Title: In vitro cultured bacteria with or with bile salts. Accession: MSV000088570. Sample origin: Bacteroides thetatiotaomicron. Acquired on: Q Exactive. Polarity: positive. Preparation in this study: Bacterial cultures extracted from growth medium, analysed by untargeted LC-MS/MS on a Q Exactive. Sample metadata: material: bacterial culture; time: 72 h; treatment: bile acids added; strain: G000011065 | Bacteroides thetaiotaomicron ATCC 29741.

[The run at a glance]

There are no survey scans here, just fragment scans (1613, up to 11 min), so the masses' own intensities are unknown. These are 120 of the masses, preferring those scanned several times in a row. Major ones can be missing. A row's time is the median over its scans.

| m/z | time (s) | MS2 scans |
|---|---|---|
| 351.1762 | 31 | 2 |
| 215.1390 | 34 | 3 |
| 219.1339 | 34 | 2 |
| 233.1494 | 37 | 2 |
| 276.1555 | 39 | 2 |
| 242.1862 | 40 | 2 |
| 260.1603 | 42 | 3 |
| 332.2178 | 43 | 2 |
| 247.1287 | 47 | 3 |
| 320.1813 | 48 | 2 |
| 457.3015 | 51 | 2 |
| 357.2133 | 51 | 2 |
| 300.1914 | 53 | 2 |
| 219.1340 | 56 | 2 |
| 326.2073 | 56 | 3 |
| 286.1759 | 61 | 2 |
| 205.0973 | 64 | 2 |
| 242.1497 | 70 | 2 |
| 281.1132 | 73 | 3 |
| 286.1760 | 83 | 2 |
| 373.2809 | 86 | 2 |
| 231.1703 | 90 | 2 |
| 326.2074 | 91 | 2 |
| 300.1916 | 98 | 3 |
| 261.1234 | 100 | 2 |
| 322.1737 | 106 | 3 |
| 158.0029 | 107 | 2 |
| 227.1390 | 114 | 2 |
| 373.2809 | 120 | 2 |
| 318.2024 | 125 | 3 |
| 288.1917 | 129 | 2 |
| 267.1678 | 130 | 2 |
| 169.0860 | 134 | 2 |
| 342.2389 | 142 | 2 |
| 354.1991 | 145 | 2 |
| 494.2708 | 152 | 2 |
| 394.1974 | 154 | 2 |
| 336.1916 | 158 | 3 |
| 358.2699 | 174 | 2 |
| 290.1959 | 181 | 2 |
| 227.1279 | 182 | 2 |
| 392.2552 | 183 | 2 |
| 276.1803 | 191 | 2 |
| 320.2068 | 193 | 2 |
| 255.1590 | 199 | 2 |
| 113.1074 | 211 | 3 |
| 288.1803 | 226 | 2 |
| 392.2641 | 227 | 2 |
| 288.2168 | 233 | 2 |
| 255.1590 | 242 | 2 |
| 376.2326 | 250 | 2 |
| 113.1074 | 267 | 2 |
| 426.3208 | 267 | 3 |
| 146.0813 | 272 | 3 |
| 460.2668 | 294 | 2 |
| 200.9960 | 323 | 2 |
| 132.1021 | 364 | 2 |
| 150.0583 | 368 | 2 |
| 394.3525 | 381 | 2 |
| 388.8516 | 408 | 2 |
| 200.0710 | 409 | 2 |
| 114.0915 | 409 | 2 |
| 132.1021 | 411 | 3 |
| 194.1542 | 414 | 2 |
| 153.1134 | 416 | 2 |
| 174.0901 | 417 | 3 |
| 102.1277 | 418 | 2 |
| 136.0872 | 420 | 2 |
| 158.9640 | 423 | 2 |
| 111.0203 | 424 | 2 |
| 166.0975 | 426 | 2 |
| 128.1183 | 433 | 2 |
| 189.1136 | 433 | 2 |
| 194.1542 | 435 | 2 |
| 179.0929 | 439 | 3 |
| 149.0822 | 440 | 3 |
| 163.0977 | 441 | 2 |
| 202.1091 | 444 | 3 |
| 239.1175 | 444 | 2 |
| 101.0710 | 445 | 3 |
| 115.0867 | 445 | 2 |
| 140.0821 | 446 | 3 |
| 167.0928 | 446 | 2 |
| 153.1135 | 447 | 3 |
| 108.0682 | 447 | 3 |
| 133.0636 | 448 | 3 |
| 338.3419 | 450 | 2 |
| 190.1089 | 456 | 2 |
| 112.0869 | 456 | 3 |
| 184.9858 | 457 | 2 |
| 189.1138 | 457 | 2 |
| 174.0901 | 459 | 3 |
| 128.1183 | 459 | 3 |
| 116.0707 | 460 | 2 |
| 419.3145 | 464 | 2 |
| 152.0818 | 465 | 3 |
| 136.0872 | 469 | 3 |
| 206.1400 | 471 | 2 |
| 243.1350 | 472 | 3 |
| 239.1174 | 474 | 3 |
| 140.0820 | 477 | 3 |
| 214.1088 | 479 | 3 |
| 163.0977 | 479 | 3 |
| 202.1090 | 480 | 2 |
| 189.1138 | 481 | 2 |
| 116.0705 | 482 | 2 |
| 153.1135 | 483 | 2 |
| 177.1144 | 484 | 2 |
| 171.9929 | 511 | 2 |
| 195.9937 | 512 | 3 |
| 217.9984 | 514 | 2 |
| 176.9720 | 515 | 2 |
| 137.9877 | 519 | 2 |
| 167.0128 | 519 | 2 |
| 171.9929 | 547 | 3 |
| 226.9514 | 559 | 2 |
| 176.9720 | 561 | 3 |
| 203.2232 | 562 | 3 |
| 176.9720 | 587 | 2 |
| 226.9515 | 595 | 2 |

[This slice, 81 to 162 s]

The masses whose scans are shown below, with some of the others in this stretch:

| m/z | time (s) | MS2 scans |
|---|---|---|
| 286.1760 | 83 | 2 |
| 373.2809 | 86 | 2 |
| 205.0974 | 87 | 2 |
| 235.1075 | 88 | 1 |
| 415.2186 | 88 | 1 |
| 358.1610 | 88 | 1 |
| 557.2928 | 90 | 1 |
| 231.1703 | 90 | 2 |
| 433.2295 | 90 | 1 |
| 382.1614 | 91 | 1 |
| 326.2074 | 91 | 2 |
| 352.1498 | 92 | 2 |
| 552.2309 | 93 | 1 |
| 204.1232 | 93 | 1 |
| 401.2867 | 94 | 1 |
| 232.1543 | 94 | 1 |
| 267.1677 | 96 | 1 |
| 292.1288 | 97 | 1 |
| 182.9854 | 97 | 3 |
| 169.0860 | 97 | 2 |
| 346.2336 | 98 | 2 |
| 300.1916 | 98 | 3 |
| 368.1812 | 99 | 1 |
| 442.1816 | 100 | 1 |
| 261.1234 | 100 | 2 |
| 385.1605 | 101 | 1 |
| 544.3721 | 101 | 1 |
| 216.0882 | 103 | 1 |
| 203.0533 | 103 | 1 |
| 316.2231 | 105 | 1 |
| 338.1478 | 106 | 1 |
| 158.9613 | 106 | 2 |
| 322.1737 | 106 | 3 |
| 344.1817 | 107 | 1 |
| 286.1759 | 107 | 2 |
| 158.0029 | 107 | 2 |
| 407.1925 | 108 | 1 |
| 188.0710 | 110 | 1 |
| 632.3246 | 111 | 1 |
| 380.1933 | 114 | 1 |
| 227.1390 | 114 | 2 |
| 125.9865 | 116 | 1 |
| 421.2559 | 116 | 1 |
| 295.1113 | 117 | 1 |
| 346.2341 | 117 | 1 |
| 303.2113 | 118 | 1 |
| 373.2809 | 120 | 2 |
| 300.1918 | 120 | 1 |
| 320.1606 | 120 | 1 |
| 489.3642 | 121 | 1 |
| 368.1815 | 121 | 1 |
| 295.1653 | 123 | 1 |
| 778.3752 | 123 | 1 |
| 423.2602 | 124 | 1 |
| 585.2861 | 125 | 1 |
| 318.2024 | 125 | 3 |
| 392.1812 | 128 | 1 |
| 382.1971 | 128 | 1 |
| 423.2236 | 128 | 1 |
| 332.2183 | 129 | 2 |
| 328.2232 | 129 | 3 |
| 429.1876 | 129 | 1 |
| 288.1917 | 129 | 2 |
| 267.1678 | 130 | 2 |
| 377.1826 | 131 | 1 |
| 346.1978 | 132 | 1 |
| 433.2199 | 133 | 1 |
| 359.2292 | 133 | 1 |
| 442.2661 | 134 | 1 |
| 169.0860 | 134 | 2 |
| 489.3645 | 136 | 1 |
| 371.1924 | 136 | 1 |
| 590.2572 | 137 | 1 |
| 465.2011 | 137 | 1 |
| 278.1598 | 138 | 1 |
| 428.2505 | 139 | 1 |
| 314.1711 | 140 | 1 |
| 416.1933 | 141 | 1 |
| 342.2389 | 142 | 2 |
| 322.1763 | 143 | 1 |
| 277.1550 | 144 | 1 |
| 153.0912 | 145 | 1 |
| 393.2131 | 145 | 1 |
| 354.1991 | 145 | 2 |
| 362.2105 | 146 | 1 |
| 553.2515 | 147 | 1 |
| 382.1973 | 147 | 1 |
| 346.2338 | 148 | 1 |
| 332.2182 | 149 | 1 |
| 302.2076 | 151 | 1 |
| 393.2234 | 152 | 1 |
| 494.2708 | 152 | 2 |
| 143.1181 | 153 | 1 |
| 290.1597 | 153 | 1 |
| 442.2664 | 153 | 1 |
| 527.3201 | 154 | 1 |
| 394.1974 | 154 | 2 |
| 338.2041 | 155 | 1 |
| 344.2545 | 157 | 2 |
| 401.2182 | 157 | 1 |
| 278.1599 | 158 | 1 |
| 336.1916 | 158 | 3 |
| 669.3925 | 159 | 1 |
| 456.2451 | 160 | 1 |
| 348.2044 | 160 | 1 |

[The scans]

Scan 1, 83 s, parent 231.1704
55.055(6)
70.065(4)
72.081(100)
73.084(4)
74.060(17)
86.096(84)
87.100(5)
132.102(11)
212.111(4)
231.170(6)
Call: C11H23N2O3+; most likely C11H22N2O3 as [M+H]+. No structure assigned.
Peak assignments:
  55.055 = C4H7+
  72.081 = C4H10N+
  74.060 = C3H8NO+
  86.096 = C5H12N+
  132.102 = C6H14NO2+ loss of C5H9NO
  231.170 = precursor
Ranked candidates for C11H22N2O3 [M+H]+:
  Valylleucine, CC(C)CC(NC(=O)C(N)C(C)C)C(=O)O (0.13)
  ValylIsoleucine, CCC(C)C(NC(=O)C(N)C(C)C)C(=O)O (0.09)
  none of these (0.78)

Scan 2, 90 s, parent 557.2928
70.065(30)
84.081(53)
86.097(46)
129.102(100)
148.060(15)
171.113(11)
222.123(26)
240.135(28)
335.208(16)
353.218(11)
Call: Composition C24H41N6O9+; not identified further. Class: Polypeptides.
Peak assignments:
  70.065 = C4H8N+
  84.081 = C5H10N+
  86.097 = C5H12N+
  129.102 = C6H13N2O+
  148.060 = C5H10NO4+
  171.113 = C8H15N2O2+
  222.123 = C11H16N3O2+
  240.135 = C11H18N3O3+

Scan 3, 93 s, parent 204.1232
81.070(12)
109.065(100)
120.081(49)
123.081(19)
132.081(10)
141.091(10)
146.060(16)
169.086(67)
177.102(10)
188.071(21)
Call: Composition C9H18NO4+; not identified further.
Peak assignments:
  81.070 = C6H9+
  109.065 = C7H9O+
  123.081 = C8H11O+
  141.091 = C8H13O2+ loss of CH5NO2
  169.086 = C9H13O3+ loss of H2O + NH3

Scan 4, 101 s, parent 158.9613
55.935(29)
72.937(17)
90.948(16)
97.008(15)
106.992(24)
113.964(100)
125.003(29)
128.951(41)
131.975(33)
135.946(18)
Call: Likely salt cluster ion.

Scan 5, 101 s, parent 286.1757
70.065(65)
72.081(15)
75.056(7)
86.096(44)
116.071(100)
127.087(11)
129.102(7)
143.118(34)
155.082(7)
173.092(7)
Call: [M+H]+ of C13H23N3O4; a weak lead is Ala-Val-Pro, CC(N)C(=O)NC(C(=O)N1CCCC1C(=O)O)C(C)C or something close to it. Class: Carboxylic acids and derivatives.
Peak assignments:
  70.065 = C4H8N+
  72.081 = C4H10N+
  75.056 = C2H7N2O+
  86.096 = C5H12N+
  116.071 = C5H10NO2+
  127.087 = C6H11N2O+
  129.102 = C6H13N2O+
  143.118 = C7H15N2O+
  155.082 = C7H11N2O2+
  173.092 = C7H13N2O3+
Ranked candidates for C13H23N3O4 [M+H]+:
  Ala-Val-Pro, CC(N)C(=O)NC(C(=O)N1CCCC1C(=O)O)C(C)C (0.32)
  Val-Ala-Pro, CC(NC(=O)C(N)C(C)C)C(=O)N1CCCC1C(=O)O (0.04)
  CC(C)CC(N)C(=O)NCC(=O)N1CCCC1C(=O)O (0.04)
  none of these (0.60)

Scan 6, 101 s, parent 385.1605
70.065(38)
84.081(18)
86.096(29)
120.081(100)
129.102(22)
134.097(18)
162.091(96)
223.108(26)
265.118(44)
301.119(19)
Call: C17H25N2O8+; most likely C17H24N2O8 as [M+H]+. No structure assigned.
Peak assignments:
  70.065 = C4H8N+
  84.081 = C5H10N+
  86.096 = C5H12N+
  120.081 = C8H10N+
  129.102 = C6H13N2O+
  134.097 = C9H12N+
  162.091 = C10H12NO+
  223.108 = C11H15N2O3+
  265.118 = C13H17N2O4+
  301.119 = C16H17N2O4+

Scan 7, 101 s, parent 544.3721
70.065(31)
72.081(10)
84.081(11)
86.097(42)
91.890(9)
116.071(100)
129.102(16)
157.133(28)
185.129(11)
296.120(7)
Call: Fragments with one fitting formula: 157.133 C8H17N2O+, 129.102 C6H13N2O+, 116.071 C5H10NO2+, 86.097 C5H12N+, 84.081 C5H10N+, 72.081 C4H10N+, 70.065 C4H8N+.

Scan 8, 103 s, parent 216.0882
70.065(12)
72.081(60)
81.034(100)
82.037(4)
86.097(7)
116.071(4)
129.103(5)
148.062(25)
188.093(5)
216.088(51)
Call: Level 3: C10H9N5O | [M+H]+ | kinetin or isomer | c1nc2nc[nH]c(NCc3ccco3)c-2n1.
Peak assignments:
  81.034 = C5H5O+
  148.062 = C6H6N5+ loss of C4H4O
  188.093 = C9H10N5+ loss of CO
  216.088 = precursor

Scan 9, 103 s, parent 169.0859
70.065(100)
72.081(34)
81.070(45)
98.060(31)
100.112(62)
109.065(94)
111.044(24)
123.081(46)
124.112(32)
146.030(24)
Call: Neutral losses: CH2O2 to 123.081, C2H4O2 to 109.065. Fragments with one fitting formula: 123.081 C8H11O+, 111.044 C6H7O2+, 109.065 C7H9O+, 98.060 C5H8NO+, 81.070 C6H9+.

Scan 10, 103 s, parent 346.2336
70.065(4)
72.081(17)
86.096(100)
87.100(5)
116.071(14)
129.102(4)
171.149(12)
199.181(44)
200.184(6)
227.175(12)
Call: [M+H]+ of C16H31N3O5; a weak lead is Leu-Leu-Thr, CC(C)CC(N)C(=O)NC(CC(C)C)C(=O)NC(C(=O)O)C(C)O or something close to it.
Peak assignments:
  70.065 = C4H8N+
  72.081 = C4H10N+
  86.096 = C5H12N+
  116.071 = C5H10NO2+
  129.102 = C6H13N2O+
  171.149 = C9H19N2O+
  199.181 = C11H23N2O+
  227.175 = C12H23N2O2+

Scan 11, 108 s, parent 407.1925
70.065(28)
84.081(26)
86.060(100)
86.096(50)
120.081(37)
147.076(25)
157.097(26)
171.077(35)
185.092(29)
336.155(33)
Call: C19H27N4O6+; most likely C19H26N4O6 as [M+H]+. No structure assigned.
Peak assignments:
  70.065 = C4H8N+
  84.081 = C5H10N+
  86.060 = C4H8NO+
  86.096 = C5H12N+
  120.081 = C8H10N+
  147.076 = C5H11N2O3+
  157.097 = C7H13N2O2+
  171.077 = C7H11N2O3+
  185.092 = C8H13N2O3+
  336.155 = C16H22N3O5+ loss of C3H5NO
Ranked candidates for C19H26N4O6 [M+H]+:
  CC(N)C(=O)N1CC(O)CC1C(=O)NCC(=O)NC(Cc1ccccc1)C(=O)O (in silico) (0.16)
  none of these (0.84)

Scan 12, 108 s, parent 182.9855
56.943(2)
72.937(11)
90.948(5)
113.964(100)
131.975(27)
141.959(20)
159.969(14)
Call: Likely inorganic or metal-containing ion.

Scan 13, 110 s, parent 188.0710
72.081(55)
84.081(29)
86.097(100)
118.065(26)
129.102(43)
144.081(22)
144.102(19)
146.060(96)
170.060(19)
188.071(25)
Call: Ion formula probably C11H10NO2+. A better scan would help confirm this.

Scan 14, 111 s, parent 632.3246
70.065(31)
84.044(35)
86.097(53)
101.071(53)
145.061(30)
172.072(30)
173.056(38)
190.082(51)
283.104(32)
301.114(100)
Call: C26H46N7O11+; most likely C26H45N7O11 as [M+H]+. No structure assigned.
Peak assignments:
  70.065 = C4H8N+
  84.044 = C4H6NO+
  86.097 = C5H12N+
  101.071 = C4H9N2O+
  145.061 = C5H9N2O3+
  172.072 = C6H10N3O3+
  173.056 = C6H9N2O4+
  190.082 = C6H12N3O4+
  283.104 = C11H15N4O5+

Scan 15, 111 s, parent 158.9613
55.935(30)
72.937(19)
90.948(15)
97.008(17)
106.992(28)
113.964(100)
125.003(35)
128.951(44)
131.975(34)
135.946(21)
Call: Likely salt cluster ion.

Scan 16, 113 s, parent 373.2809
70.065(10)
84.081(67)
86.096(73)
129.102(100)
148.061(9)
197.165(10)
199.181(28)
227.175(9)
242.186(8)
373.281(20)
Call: C18H37N4O4+; most likely C18H36N4O4 as [M+H]+. No structure assigned. Class: Polypeptides.
Peak assignments:
  70.065 = C4H8N+
  84.081 = C5H10N+
  86.096 = C5H12N+
  129.102 = C6H13N2O+
  148.061 = C5H10NO4+
  197.165 = C11H21N2O+
  199.181 = C11H23N2O+
  227.175 = C12H23N2O2+
  242.186 = C12H24N3O2+
  373.281 = precursor
Ranked candidates for C18H36N4O4 [M+H]+:
  Lys-Leu-Leu, CC(C)CC(NC(=O)C(CC(C)C)NC(=O)C(N)CCCCN)C(=O)O (0.08)
  Lys-Leu-Ile, CCC(C)C(NC(=O)C(CC(C)C)NC(=O)C(N)CCCCN)C(=O)O (0.04)
  Lys-Ile-Leu, CCC(C)C(NC(=O)C(N)CCCCN)C(=O)NC(CC(C)C)C(=O)O (0.04)
  Lys-Ile-Ile, CCC(C)C(NC(=O)C(NC(=O)C(N)CCCCN)C(C)CC)C(=O)O (0.04)
  none of these (0.80)

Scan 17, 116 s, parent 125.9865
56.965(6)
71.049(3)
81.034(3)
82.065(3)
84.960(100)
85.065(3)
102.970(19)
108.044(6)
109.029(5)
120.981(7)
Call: Likely calcium adduct ion: CaC3H4NO2+.

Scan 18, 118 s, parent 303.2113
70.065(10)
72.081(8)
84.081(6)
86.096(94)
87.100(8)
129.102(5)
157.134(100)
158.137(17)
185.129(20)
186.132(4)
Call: Fragments with one fitting formula: 157.134 C8H17N2O+, 129.102 C6H13N2O+, 86.096 C5H12N+, 84.081 C5H10N+, 72.081 C4H10N+, 70.065 C4H8N+.

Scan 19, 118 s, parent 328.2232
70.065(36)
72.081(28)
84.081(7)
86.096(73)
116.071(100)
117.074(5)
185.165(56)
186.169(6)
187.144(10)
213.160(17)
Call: C16H30N3O4+; most likely C16H29N3O4 as [M+H]+. No structure assigned.
Peak assignments:
  70.065 = C4H8N+
  72.081 = C4H10N+
  84.081 = C5H10N+
  86.096 = C5H12N+
  116.071 = C5H10NO2+
  185.165 = C10H21N2O+
  187.144 = C9H19N2O2+
  213.160 = C11H21N2O2+
Ranked candidates for C16H29N3O4 [M+H]+:
  Ile-Val-Pro, CCC(C)C(N)C(=O)NC(C(=O)N1CCCC1C(=O)O)C(C)C (0.10)
  Val-Ile-Pro, CCC(C)C(NC(=O)C(N)C(C)C)C(=O)N1CCCC1C(=O)O (0.08)
  Leu-Val-Pro, CC(C)CC(N)C(=O)NC(C(=O)N1CCCC1C(=O)O)C(C)C (0.06)
  Val-Leu-Pro, CC(C)CC(NC(=O)C(N)C(C)C)C(=O)N1CCCC1C(=O)O (0.04)
  none of these (0.72)

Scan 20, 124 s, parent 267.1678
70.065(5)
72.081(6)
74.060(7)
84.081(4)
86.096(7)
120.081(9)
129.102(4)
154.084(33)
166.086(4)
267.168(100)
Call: C12H24N2NaO3+; most likely C12H24N2O3 as [M+Na]+. No structure assigned. Class: Carboxylic acids and derivatives.
Peak assignments:
  70.065 = C4H8N+
  72.081 = C4H10N+
  74.060 = C3H8NO+
  84.081 = C5H10N+
  86.096 = C5H12N+
  120.081 = C8H10N+
  129.102 = C6H13N2O+
  154.084 = C6H13NNaO2+
  166.086 = C9H12NO2+
  267.168 = precursor
Ranked candidates for C12H24N2O3 [M+Na]+:
  Isoleucylisoleucine, CCC(C)C(N)C(=O)NC(C(=O)O)C(C)CC (0.06)
  H-Ile-Leu-OH, CCC(C)C(N)C(=O)NC(CC(C)C)C(=O)O (0.04)
  Leucylleucine, CC(C)CC(N)C(=O)NC(CC(C)C)C(=O)O (0.04)
  none of these (0.86)

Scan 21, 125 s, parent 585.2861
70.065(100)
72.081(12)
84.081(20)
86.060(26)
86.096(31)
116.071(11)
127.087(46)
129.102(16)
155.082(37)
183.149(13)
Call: C25H41N6O10+; most likely C25H40N6O10 as [M+H]+. No structure assigned. Class: Polypeptides.
Peak assignments:
  70.065 = C4H8N+
  72.081 = C4H10N+
  84.081 = C5H10N+
  86.060 = C4H8NO+
  86.096 = C5H12N+
  116.071 = C5H10NO2+
  127.087 = C6H11N2O+
  129.102 = C6H13N2O+
  155.082 = C7H11N2O2+
  183.149 = C10H19N2O+

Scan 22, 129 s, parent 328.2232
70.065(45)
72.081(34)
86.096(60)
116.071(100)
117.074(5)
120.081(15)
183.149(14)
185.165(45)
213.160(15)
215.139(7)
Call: C16H30N3O4+; most likely C16H29N3O4 as [M+H]+. No structure assigned.
Peak assignments:
  70.065 = C4H8N+
  72.081 = C4H10N+
  86.096 = C5H12N+
  116.071 = C5H10NO2+
  120.081 = C8H10N+
  183.149 = C10H19N2O+
  185.165 = C10H21N2O+
  213.160 = C11H21N2O2+
  215.139 = C10H19N2O3+
Ranked candidates for C16H29N3O4 [M+H]+:
  Ile-Val-Pro, CCC(C)C(N)C(=O)NC(C(=O)N1CCCC1C(=O)O)C(C)C (0.10)
  Val-Ile-Pro, CCC(C)C(NC(=O)C(N)C(C)C)C(=O)N1CCCC1C(=O)O (0.08)
  Leu-Val-Pro, CC(C)CC(N)C(=O)NC(C(=O)N1CCCC1C(=O)O)C(C)C (0.06)
  Val-Leu-Pro, CC(C)CC(NC(=O)C(N)C(C)C)C(=O)N1CCCC1C(=O)O (0.04)
  none of these (0.72)

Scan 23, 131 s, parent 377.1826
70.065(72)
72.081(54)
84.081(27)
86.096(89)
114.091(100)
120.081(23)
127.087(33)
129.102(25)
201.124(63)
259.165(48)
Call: Ion formula probably C18H25N4O5+. The call may need more than this one scan.
Peak assignments:
  70.065 = C4H8N+
  72.081 = C4H10N+
  84.081 = C5H10N+
  86.096 = C5H12N+
  114.091 = C6H12NO+
  120.081 = C8H10N+
  127.087 = C6H11N2O+
  129.102 = C6H13N2O+
  201.124 = C9H17N2O3+
Ranked candidates for C18H24N4O5 [M+H]+:
  Asn-Pro-Phe, NC(=O)CC(N)C(=O)N1CCCC1C(=O)NC(Cc1ccccc1)C(=O)O (0.30)
  none of these (0.70)

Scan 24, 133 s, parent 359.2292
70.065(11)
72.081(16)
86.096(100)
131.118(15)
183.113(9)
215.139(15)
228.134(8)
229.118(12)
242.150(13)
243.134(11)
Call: [M+H]+ of C16H30N4O5; a weak lead is Ile-Gln-Val, CCC(C)C(N)C(=O)NC(CCC(N)=O)C(=O)NC(C(=O)O)C(C)C or something close to it.
Peak assignments:
  70.065 = C4H8N+
  72.081 = C4H10N+
  86.096 = C5H12N+
  131.118 = C6H15N2O+
  183.113 = C9H15N2O2+
  215.139 = C10H19N2O3+
  228.134 = C10H18N3O3+
  229.118 = C10H17N2O4+
  242.150 = C11H20N3O3+
  243.134 = C11H19N2O4+
Ranked candidates for C16H30N4O5 [M+H]+:
  Ile-Gln-Val, CCC(C)C(N)C(=O)NC(CCC(N)=O)C(=O)NC(C(=O)O)C(C)C (0.38)
  Leu-Gln-Val, CC(C)CC(N)C(=O)NC(CCC(N)=O)C(=O)NC(C(=O)O)C(C)C (0.11)
  none of these (0.51)

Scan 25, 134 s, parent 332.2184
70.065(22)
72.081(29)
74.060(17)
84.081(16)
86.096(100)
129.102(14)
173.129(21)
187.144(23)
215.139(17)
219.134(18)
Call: C15H30N3O5+; most likely C15H29N3O5 as [M+H]+. No structure assigned.
Peak assignments:
  70.065 = C4H8N+
  72.081 = C4H10N+
  74.060 = C3H8NO+
  84.081 = C5H10N+
  86.096 = C5H12N+
  129.102 = C6H13N2O+
  173.129 = C8H17N2O2+
  187.144 = C9H19N2O2+
  215.139 = C10H19N2O3+
  219.134 = C9H19N2O4+
Ranked candidates for C15H29N3O5 [M+H]+:
  Leu-Thr-Val, CC(C)CC(N)C(=O)NC(C(=O)NC(C(=O)O)C(C)C)C(C)O (0.07)
  Val-Thr-Leu, CC(C)CC(NC(=O)C(NC(=O)C(N)C(C)C)C(C)O)C(=O)O (0.07)
  none of these (0.86)

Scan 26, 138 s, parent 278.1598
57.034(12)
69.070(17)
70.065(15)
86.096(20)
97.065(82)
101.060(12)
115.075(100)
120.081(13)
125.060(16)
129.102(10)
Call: Ion formula probably C12H24NO6+. The call may need more than this one scan.
Peak assignments:
  57.034 = C3H5O+
  69.070 = C5H9+
  97.065 = C6H9O+
  101.060 = C5H9O2+
  115.075 = C6H11O2+
  125.060 = C7H9O2+

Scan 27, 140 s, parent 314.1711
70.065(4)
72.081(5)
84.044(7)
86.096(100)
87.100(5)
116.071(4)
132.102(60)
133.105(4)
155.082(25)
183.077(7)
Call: C14H24N3O5+; most likely C14H23N3O5 as [M+H]+. No structure assigned.
Peak assignments:
  70.065 = C4H8N+
  72.081 = C4H10N+
  84.044 = C4H6NO+
  86.096 = C5H12N+
  116.071 = C5H10NO2+
  132.102 = C6H14NO2+
  155.082 = C7H11N2O2+
  183.077 = C8H11N2O3+
Ranked candidates for C14H23N3O5 [M+H]+:
  CCC(C)C(NC(=O)C(C)NC(=O)C1CCC(=O)N1)C(=O)O (in silico) (0.08)
  CC(C)CC(NC(=O)C(C)NC(=O)C1CCC(=O)N1)C(=O)O (in silico) (0.03)
  none of these (0.89)

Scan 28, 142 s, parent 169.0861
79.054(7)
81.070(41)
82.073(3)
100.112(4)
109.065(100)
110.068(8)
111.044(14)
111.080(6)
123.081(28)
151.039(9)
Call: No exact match. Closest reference: 4-hydroxy-3-methylbenzoic acid, Cc1cc(C(=O)O)ccc1O ([M+H]+ 153.0546), shifted by +16.0313 (+CH4). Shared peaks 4, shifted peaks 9. Ion C9H13O3+, neutral C9H12O3. The scaffold is a hypothesis.
Peak assignments:
  79.054 = C6H7+ loss of C3H6O3
  81.070 = C6H9+ loss of C3H4O3
  109.065 = C7H9O+ loss of C2H4O2
  111.044 = C6H7O2+ loss of C3H6O
  111.080 = C7H11O+ loss of C2H2O2
  123.081 = C8H11O+ loss of CH2O2

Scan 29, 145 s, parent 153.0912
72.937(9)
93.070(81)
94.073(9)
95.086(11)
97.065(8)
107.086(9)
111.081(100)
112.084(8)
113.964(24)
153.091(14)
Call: Composition C9H13O2+; not identified further.
Peak assignments:
  93.070 = C7H9+ loss of C2H4O2
  95.086 = C7H11+ loss of C2H2O2
  97.065 = C6H9O+ loss of C3H4O
  107.086 = C8H11+ loss of CH2O2
  111.081 = C7H11O+ loss of C2H2O
  153.091 = precursor

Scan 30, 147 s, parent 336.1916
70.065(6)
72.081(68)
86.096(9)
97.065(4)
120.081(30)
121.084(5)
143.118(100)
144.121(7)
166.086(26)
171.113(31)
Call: [M+H]+ of C17H25N3O4; a weak lead is Ala-Val-Phe, CC(N)C(=O)NC(C(=O)NC(Cc1ccccc1)C(=O)O)C(C)C or something close to it.
Peak assignments:
  70.065 = C4H8N+
  72.081 = C4H10N+
  86.096 = C5H12N+
  97.065 = C6H9O+
  120.081 = C8H10N+
  143.118 = C7H15N2O+
  166.086 = C9H12NO2+
  171.113 = C8H15N2O2+
Ranked candidates for C17H25N3O4 [M+H]+:
  Ala-Val-Phe, CC(N)C(=O)NC(C(=O)NC(Cc1ccccc1)C(=O)O)C(C)C (0.25)
  Val-Ala-Phe, CC(NC(=O)C(N)C(C)C)C(=O)NC(Cc1ccccc1)C(=O)O (0.07)
  none of these (0.68)

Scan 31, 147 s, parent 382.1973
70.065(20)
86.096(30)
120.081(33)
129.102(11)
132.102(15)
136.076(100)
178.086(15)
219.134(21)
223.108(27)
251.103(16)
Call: C18H28N3O6+; most likely C18H27N3O6 as [M+H]+. No structure assigned.
Peak assignments:
  70.065 = C4H8N+
  86.096 = C5H12N+
  120.081 = C8H10N+
  129.102 = C6H13N2O+
  132.102 = C6H14NO2+
  136.076 = C8H10NO+
  178.086 = C10H12NO2+
  219.134 = C9H19N2O4+
  223.108 = C11H15N2O3+
  251.103 = C12H15N2O4+

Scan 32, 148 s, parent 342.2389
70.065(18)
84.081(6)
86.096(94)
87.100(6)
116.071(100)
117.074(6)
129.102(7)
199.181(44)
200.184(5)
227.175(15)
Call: [M+H]+ of C17H31N3O4; a weak lead is Ile-Ile-Pro, CCC(C)C(N)C(=O)NC(C(=O)N1CCCC1C(=O)O)C(C)CC or something close to it.
Peak assignments:
  70.065 = C4H8N+
  84.081 = C5H10N+
  86.096 = C5H12N+
  116.071 = C5H10NO2+
  129.102 = C6H13N2O+
  199.181 = C11H23N2O+
  227.175 = C12H23N2O2+
Ranked candidates for C17H31N3O4 [M+H]+:
  Ile-Ile-Pro, CCC(C)C(N)C(=O)NC(C(=O)N1CCCC1C(=O)O)C(C)CC (0.25)
  Ile-Leu-Pro, CCC(C)C(N)C(=O)NC(CC(C)C)C(=O)N1CCCC1C(=O)O (0.08)
  Leu-Ile-Pro, CCC(C)C(NC(=O)C(N)CC(C)C)C(=O)N1CCCC1C(=O)O (0.05)
  Leu-Leu-Pro, CC(C)CC(N)C(=O)NC(CC(C)C)C(=O)N1CCCC1C(=O)O (0.05)
  none of these (0.57)

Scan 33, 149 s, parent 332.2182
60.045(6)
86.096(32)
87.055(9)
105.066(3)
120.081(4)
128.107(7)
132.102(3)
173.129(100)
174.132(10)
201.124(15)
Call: C15H30N3O5+; most likely C15H29N3O5 as [M+H]+. No structure assigned. Class: Carboxylic acids and derivatives.
Peak assignments:
  60.045 = C2H6NO+
  86.096 = C5H12N+
  87.055 = C3H7N2O+
  128.107 = C7H14NO+
  173.129 = C8H17N2O2+
  201.124 = C9H17N2O3+
Ranked candidates for C15H29N3O5 [M+H]+:
  Ser-Ile-Ile, CCC(C)C(NC(=O)C(NC(=O)C(N)CO)C(C)CC)C(=O)O (0.16)
  Ser-Ile-Leu, CCC(C)C(NC(=O)C(N)CO)C(=O)NC(CC(C)C)C(=O)O (0.10)
  Ser-Leu-Leu, CC(C)CC(NC(=O)C(CC(C)C)NC(=O)C(N)CO)C(=O)O (0.04)
  Ser-Leu-Ile, CCC(C)C(NC(=O)C(CC(C)C)NC(=O)C(N)CO)C(=O)O (0.04)
  none of these (0.66)

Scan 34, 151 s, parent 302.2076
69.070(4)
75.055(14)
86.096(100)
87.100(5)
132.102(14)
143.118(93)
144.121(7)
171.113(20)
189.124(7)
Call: C14H28N3O4+; most likely C14H27N3O4 as [M+H]+. No structure assigned.
Peak assignments:
  69.070 = C5H9+
  75.055 = C2H7N2O+
  86.096 = C5H12N+
  132.102 = C6H14NO2+
  143.118 = C7H15N2O+
  171.113 = C8H15N2O2+
  189.124 = C8H17N2O3+
Ranked candidates for C14H27N3O4 [M+H]+:
  Gly-Ile-Ile, CCC(C)C(NC(=O)C(NC(=O)CN)C(C)CC)C(=O)O (0.17)
  Gly-Leu-Ile, CCC(C)C(NC(=O)C(CC(C)C)NC(=O)CN)C(=O)O (0.05)
  Gly-Ile-Leu, CCC(C)C(NC(=O)CN)C(=O)NC(CC(C)C)C(=O)O (0.04)
  none of these (0.74)

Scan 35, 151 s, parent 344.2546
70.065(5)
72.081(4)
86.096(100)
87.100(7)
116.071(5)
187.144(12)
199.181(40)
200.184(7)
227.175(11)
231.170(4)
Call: C17H34N3O4+; most likely C17H33N3O4 as [M+H]+. No structure assigned.
Peak assignments:
  70.065 = C4H8N+
  86.096 = C5H12N+
  116.071 = C5H10NO2+
  187.144 = C9H19N2O2+
  199.181 = C11H23N2O+
  227.175 = C12H23N2O2+
  231.170 = C11H23N2O3+
Ranked candidates for C17H33N3O4 [M+H]+:
  Leu-Leu-Val, CC(C)CC(N)C(=O)NC(CC(C)C)C(=O)NC(C(=O)O)C(C)C (0.05)
  Ile-Leu-Val, CCC(C)C(N)C(=O)NC(CC(C)C)C(=O)NC(C(=O)O)C(C)C (0.03)
  Leu-Ile-Val, CCC(C)C(NC(=O)C(N)CC(C)C)C(=O)NC(C(=O)O)C(C)C (0.03)
  none of these (0.89)

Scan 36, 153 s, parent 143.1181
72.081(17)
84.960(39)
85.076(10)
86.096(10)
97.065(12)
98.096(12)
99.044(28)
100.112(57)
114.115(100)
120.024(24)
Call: Ion formula probably C7H15N2O+. May be an in-source fragment.
Peak assignments:
  72.081 = C4H10N+ loss of C3H5NO
  85.076 = C4H9N2+ loss of C3H6O
  86.096 = C5H12N+ loss of C2H3NO
  97.065 = C6H9O+ loss of CH6N2
  98.096 = C6H12N+ loss of CH3NO
  100.112 = C6H14N+ loss of HNCO

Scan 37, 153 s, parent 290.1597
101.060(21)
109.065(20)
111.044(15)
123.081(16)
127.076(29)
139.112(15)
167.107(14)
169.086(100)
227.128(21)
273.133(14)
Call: Composition C13H24NO6+; not identified further.
Peak assignments:
  101.060 = C5H9O2+
  109.065 = C7H9O+
  111.044 = C6H7O2+
  123.081 = C8H11O+
  127.076 = C7H11O2+
  139.112 = C9H15O+
  167.107 = C10H15O2+
  169.086 = C9H13O3+
  227.128 = C12H19O4+ loss of CH5NO2
  273.133 = C13H21O6+ loss of NH3

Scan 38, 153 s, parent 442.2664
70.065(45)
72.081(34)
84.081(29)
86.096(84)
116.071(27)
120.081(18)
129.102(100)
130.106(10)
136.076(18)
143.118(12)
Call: C20H36N5O6+; most likely C20H35N5O6 as [M+H]+. No structure assigned. A better scan would help confirm this.
Peak assignments:
  70.065 = C4H8N+
  72.081 = C4H10N+
  84.081 = C5H10N+
  86.096 = C5H12N+
  116.071 = C5H10NO2+
  120.081 = C8H10N+
  129.102 = C6H13N2O+
  136.076 = C8H10NO+
  143.118 = C7H15N2O+

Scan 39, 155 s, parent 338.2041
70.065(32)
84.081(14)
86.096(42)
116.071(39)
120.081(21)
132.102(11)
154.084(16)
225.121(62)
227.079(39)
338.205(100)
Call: C15H29N3NaO4+; most likely C15H29N3O4 as [M+Na]+. No structure assigned.
Peak assignments:
  70.065 = C4H8N+
  84.081 = C5H10N+
  86.096 = C5H12N+
  116.071 = C5H10NO2+
  120.081 = C8H10N+
  132.102 = C6H14NO2+
  154.084 = C6H13NNaO2+
  225.121 = C9H18N2NaO3+
  338.205 = precursor

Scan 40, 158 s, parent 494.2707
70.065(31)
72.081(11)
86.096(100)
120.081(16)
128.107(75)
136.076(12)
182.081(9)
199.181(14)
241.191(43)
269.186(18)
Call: Ion formula probably C21H40N3O10+.
Peak assignments:
  70.065 = C4H8N+
  72.081 = C4H10N+
  86.096 = C5H12N+
  120.081 = C8H10N+
  128.107 = C7H14NO+
  136.076 = C8H10NO+
  182.081 = C9H12NO3+
  199.181 = C11H23N2O+
  241.191 = C13H25N2O2+
  269.186 = C14H25N2O3+

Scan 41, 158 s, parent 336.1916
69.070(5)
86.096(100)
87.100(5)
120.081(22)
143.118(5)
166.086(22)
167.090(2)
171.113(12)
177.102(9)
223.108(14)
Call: [M+H]+ of C17H25N3O4; a weak lead is Ile-Gly-Phe, CCC(C)C(N)C(=O)NCC(=O)NC(Cc1ccccc1)C(=O)O or something close to it. Class: Polypeptides.
Peak assignments:
  69.070 = C5H9+
  86.096 = C5H12N+
  120.081 = C8H10N+
  143.118 = C7H15N2O+
  166.086 = C9H12NO2+
  171.113 = C8H15N2O2+
  177.102 = C10H13N2O+
  223.108 = C11H15N2O3+

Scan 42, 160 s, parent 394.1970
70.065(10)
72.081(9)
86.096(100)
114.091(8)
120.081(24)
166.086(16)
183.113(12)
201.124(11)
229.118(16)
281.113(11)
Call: C19H28N3O6+; most likely C19H27N3O6 as [M+H]+. No structure assigned.
Peak assignments:
  70.065 = C4H8N+
  72.081 = C4H10N+
  86.096 = C5H12N+
  114.091 = C6H12NO+
  120.081 = C8H10N+
  166.086 = C9H12NO2+
  183.113 = C9H15N2O2+
  201.124 = C9H17N2O3+
  229.118 = C10H17N2O4+
  281.113 = C13H17N2O5+

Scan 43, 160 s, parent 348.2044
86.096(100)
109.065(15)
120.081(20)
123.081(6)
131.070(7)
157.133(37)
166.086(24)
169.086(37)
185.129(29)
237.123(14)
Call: Ranked ion formulas (unconfirmed): C16H31ClN3O3+, score 0.12. Fragments with one fitting formula: 157.133 C8H17N2O+, 131.070 C6H11O3+, 123.081 C8H11O+, 120.081 C8H10N+, 109.065 C7H9O+, 86.096 C5H12N+.

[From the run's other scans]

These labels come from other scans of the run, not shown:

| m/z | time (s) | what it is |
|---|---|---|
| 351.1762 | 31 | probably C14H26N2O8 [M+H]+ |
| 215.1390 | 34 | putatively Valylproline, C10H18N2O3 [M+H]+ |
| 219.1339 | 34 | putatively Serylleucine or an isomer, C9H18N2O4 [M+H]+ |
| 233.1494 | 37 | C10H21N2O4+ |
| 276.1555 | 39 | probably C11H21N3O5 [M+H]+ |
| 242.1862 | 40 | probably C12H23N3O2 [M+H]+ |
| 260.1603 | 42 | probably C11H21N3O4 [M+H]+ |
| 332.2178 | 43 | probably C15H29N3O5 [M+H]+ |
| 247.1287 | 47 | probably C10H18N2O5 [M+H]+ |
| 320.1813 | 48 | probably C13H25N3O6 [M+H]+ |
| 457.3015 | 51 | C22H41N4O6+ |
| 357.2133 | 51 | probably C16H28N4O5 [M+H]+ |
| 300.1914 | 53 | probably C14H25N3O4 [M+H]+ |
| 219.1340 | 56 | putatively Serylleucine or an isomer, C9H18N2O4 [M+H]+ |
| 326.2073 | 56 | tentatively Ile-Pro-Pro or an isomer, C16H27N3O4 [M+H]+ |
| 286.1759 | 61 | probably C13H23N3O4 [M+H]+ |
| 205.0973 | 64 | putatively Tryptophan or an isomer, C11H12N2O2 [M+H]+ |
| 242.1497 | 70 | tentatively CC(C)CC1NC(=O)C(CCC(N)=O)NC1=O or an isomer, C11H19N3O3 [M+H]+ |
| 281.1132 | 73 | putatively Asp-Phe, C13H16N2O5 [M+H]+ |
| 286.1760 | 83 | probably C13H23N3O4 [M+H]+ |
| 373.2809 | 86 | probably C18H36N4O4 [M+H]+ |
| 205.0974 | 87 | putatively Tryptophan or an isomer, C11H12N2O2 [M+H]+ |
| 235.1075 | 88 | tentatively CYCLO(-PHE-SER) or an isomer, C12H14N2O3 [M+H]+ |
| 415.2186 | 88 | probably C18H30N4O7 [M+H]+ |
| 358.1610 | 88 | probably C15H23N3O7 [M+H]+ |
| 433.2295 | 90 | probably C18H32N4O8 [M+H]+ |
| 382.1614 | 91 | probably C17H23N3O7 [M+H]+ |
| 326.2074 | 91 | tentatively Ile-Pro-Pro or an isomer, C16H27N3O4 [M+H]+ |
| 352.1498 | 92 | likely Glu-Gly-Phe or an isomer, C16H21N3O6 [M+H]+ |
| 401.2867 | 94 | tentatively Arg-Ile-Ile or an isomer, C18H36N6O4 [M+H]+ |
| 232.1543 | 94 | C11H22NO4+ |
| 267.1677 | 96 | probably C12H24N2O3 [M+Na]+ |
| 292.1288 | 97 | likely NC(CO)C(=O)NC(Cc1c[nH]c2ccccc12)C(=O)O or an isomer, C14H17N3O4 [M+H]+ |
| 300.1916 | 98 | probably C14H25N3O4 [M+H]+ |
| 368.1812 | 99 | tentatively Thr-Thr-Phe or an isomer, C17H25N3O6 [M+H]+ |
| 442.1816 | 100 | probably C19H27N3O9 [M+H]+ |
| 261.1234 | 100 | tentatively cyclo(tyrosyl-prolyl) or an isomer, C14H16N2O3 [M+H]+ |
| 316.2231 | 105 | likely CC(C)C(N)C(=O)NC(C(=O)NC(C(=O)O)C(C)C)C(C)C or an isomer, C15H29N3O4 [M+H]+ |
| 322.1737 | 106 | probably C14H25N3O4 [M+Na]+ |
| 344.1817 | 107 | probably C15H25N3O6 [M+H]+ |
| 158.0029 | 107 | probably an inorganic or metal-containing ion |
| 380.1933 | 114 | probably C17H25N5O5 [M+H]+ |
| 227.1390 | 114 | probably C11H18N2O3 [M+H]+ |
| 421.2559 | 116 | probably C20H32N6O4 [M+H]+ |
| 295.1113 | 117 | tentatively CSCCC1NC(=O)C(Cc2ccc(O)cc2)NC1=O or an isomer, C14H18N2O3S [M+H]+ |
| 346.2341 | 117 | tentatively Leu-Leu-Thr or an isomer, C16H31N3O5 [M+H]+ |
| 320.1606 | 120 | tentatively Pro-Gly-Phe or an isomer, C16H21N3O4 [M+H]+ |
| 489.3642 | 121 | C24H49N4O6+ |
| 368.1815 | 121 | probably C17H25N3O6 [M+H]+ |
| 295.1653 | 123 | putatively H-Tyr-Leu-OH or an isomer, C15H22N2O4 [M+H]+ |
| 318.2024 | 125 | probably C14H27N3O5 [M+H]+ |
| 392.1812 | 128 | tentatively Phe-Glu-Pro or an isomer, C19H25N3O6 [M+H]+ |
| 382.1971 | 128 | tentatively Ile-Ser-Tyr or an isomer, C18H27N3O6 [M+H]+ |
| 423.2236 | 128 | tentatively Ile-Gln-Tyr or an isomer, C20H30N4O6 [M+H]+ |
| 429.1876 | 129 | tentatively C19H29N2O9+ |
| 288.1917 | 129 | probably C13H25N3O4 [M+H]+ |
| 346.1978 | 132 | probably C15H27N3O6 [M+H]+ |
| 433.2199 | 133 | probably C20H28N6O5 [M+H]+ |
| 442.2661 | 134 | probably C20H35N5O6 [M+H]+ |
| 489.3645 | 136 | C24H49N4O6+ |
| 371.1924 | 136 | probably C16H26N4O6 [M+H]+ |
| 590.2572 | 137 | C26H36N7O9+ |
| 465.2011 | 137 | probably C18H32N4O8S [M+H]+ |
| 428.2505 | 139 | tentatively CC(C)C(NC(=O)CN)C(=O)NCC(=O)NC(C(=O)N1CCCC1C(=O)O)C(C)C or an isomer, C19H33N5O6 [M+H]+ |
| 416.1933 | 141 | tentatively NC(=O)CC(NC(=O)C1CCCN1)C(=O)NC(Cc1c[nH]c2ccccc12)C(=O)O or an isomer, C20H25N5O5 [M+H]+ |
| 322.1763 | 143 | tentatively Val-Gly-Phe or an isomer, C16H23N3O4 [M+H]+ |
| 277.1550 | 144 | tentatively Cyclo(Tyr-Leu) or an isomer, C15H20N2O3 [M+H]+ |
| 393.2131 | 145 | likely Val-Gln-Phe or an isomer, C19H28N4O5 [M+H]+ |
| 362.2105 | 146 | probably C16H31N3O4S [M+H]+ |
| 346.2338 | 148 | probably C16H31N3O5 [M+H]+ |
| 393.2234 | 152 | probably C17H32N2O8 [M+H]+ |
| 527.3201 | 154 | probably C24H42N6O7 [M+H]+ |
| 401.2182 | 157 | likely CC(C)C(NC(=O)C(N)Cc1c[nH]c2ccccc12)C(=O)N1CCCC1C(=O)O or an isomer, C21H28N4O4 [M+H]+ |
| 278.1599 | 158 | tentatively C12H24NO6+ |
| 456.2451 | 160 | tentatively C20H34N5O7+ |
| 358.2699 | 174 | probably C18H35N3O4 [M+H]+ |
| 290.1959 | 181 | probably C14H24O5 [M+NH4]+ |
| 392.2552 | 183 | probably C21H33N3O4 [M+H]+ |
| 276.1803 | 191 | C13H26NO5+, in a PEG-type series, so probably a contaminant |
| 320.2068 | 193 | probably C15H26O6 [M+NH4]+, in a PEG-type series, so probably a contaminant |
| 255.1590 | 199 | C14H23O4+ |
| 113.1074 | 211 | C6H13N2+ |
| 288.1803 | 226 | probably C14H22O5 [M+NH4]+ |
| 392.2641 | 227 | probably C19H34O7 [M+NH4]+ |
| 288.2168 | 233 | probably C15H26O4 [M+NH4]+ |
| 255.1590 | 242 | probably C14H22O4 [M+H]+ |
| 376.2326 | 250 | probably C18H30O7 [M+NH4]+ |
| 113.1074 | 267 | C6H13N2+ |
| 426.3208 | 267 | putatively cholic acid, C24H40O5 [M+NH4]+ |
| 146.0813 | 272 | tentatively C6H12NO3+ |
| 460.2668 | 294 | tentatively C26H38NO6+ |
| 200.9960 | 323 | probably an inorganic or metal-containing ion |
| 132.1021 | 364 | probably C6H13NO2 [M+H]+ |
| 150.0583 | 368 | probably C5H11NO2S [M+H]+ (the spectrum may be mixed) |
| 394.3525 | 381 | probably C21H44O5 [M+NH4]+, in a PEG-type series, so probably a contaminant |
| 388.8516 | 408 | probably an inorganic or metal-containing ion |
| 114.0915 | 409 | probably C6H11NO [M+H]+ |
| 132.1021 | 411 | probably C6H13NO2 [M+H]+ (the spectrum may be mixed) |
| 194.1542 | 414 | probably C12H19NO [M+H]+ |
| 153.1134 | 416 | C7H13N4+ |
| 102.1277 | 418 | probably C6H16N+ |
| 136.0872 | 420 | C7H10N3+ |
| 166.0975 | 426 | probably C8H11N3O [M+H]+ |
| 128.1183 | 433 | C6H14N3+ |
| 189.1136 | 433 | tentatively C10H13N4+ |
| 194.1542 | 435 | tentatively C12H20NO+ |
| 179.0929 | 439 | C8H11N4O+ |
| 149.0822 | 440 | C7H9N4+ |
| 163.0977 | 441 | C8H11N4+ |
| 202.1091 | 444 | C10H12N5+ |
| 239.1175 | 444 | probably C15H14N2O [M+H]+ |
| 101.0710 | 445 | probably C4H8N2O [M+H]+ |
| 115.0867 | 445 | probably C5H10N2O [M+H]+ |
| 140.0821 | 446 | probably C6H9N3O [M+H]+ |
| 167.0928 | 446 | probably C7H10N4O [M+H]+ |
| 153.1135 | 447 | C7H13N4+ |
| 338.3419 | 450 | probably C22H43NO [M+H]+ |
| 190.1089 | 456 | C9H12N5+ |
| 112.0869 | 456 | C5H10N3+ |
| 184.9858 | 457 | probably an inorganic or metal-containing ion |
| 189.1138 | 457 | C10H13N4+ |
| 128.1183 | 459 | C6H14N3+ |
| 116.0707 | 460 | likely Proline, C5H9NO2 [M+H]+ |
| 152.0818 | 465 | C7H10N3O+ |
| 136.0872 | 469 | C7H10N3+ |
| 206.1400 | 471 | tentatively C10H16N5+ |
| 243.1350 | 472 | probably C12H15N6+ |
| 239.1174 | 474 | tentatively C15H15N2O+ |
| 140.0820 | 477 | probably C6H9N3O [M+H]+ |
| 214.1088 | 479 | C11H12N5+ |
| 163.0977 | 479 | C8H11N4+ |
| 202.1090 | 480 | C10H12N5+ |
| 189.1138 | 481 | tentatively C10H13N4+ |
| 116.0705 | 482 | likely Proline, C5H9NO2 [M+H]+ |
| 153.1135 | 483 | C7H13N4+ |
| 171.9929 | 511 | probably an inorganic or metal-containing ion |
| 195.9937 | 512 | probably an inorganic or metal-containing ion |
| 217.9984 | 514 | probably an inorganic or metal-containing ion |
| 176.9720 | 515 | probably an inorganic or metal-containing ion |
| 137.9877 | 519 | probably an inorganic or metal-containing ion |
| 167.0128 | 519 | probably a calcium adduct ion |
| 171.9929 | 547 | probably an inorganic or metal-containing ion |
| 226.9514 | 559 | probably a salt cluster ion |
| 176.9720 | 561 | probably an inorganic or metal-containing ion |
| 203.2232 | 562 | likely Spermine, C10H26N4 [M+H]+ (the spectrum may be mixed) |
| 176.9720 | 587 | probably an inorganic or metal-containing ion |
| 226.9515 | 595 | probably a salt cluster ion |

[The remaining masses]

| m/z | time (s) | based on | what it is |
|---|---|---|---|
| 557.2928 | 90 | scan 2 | C24H41N6O9+ |
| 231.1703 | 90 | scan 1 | probably C11H22N2O3 [M+H]+ |
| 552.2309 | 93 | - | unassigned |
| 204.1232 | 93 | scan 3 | C9H18NO4+ |
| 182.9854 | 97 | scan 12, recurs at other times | probably an inorganic or metal-containing ion (perhaps background, or a peak's tail) |
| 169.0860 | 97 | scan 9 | unassigned |
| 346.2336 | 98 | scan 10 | tentatively Leu-Leu-Thr or an isomer, C16H31N3O5 [M+H]+ |
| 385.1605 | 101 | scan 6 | probably C17H24N2O8 [M+H]+ |
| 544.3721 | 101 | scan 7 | unassigned |
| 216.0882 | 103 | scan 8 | tentatively kinetin or an isomer, C10H9N5O [M+H]+ |
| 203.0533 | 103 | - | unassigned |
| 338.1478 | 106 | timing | probably [M+K]+ of the molecule that gives 322.1737 (C14H25N3O4) |
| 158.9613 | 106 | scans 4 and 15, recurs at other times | probably a salt cluster ion (perhaps background, or a peak's tail) |
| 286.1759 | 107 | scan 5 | tentatively Ala-Val-Pro or an isomer, C13H23N3O4 [M+H]+ |
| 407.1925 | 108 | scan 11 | probably C19H26N4O6 [M+H]+ |
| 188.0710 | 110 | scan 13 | tentatively C11H10NO2+ |
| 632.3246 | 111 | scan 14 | probably C26H45N7O11 [M+H]+ |
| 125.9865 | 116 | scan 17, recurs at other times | probably a calcium adduct ion (perhaps background, or a peak's tail) |
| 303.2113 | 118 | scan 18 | unassigned |
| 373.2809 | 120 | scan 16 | probably C18H36N4O4 [M+H]+ |
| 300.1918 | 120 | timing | probably [M+H-H2O]+ of the molecule that gives 318.2024 (C14H27N3O5) |
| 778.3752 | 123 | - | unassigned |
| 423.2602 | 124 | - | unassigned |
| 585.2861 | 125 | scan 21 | probably C25H40N6O10 [M+H]+ |
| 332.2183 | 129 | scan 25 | probably C15H29N3O5 [M+H]+ |
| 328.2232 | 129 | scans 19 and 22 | probably C16H29N3O4 [M+H]+ |
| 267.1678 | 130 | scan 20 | probably C12H24N2O3 [M+Na]+ |
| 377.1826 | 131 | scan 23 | tentatively C18H25N4O5+ |
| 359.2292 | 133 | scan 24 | tentatively Ile-Gln-Val or an isomer, C16H30N4O5 [M+H]+ |
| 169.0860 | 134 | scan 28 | probably C9H12O3 [M+H]+ |
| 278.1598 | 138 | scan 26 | tentatively C12H24NO6+ |
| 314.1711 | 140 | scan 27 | probably C14H23N3O5 [M+H]+ |
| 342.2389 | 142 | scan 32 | tentatively Ile-Ile-Pro or an isomer, C17H31N3O4 [M+H]+ |
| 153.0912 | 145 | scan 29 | C9H13O2+ |
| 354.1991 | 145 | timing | probably [M+Na]+ of the molecule that gives 332.2182 (C15H29N3O5) |
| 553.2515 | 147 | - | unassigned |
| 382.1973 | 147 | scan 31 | probably C18H27N3O6 [M+H]+ |
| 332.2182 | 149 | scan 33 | probably C15H29N3O5 [M+H]+ |
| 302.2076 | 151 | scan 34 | probably C14H27N3O4 [M+H]+ |
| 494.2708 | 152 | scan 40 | tentatively C21H40N3O10+ |
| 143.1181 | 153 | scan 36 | tentatively C7H15N2O+ |
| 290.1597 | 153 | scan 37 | C13H24NO6+ |
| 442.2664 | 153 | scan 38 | probably C20H35N5O6 [M+H]+ |
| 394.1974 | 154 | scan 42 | probably C19H27N3O6 [M+H]+ |
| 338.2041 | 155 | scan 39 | probably C15H29N3O4 [M+Na]+ |
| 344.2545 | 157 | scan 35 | probably C17H33N3O4 [M+H]+ |
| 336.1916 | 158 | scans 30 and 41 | tentatively Ala-Val-Phe or an isomer, C17H25N3O4 [M+H]+ |
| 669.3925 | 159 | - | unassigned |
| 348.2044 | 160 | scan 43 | unassigned |
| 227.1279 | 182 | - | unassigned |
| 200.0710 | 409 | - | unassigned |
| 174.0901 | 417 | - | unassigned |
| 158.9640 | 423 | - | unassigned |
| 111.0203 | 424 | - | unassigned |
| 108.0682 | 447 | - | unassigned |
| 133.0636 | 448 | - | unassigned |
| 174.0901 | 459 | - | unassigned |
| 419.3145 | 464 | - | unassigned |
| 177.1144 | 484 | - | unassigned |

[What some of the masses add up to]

- At 106 s, 2 masses probably come from one molecule, C14H25N3O4: 322.1737 [M+Na]+ and 338.1478 [M+K]+.
- At 125 s, 2 masses probably come from one molecule, C14H27N3O5: 318.2024 [M+H]+ and 300.1918 [M+H-H2O]+.
- At 149 s, 2 masses probably come from one molecule, C15H29N3O5: 332.2182 [M+H]+ and 354.1991 [M+Na]+.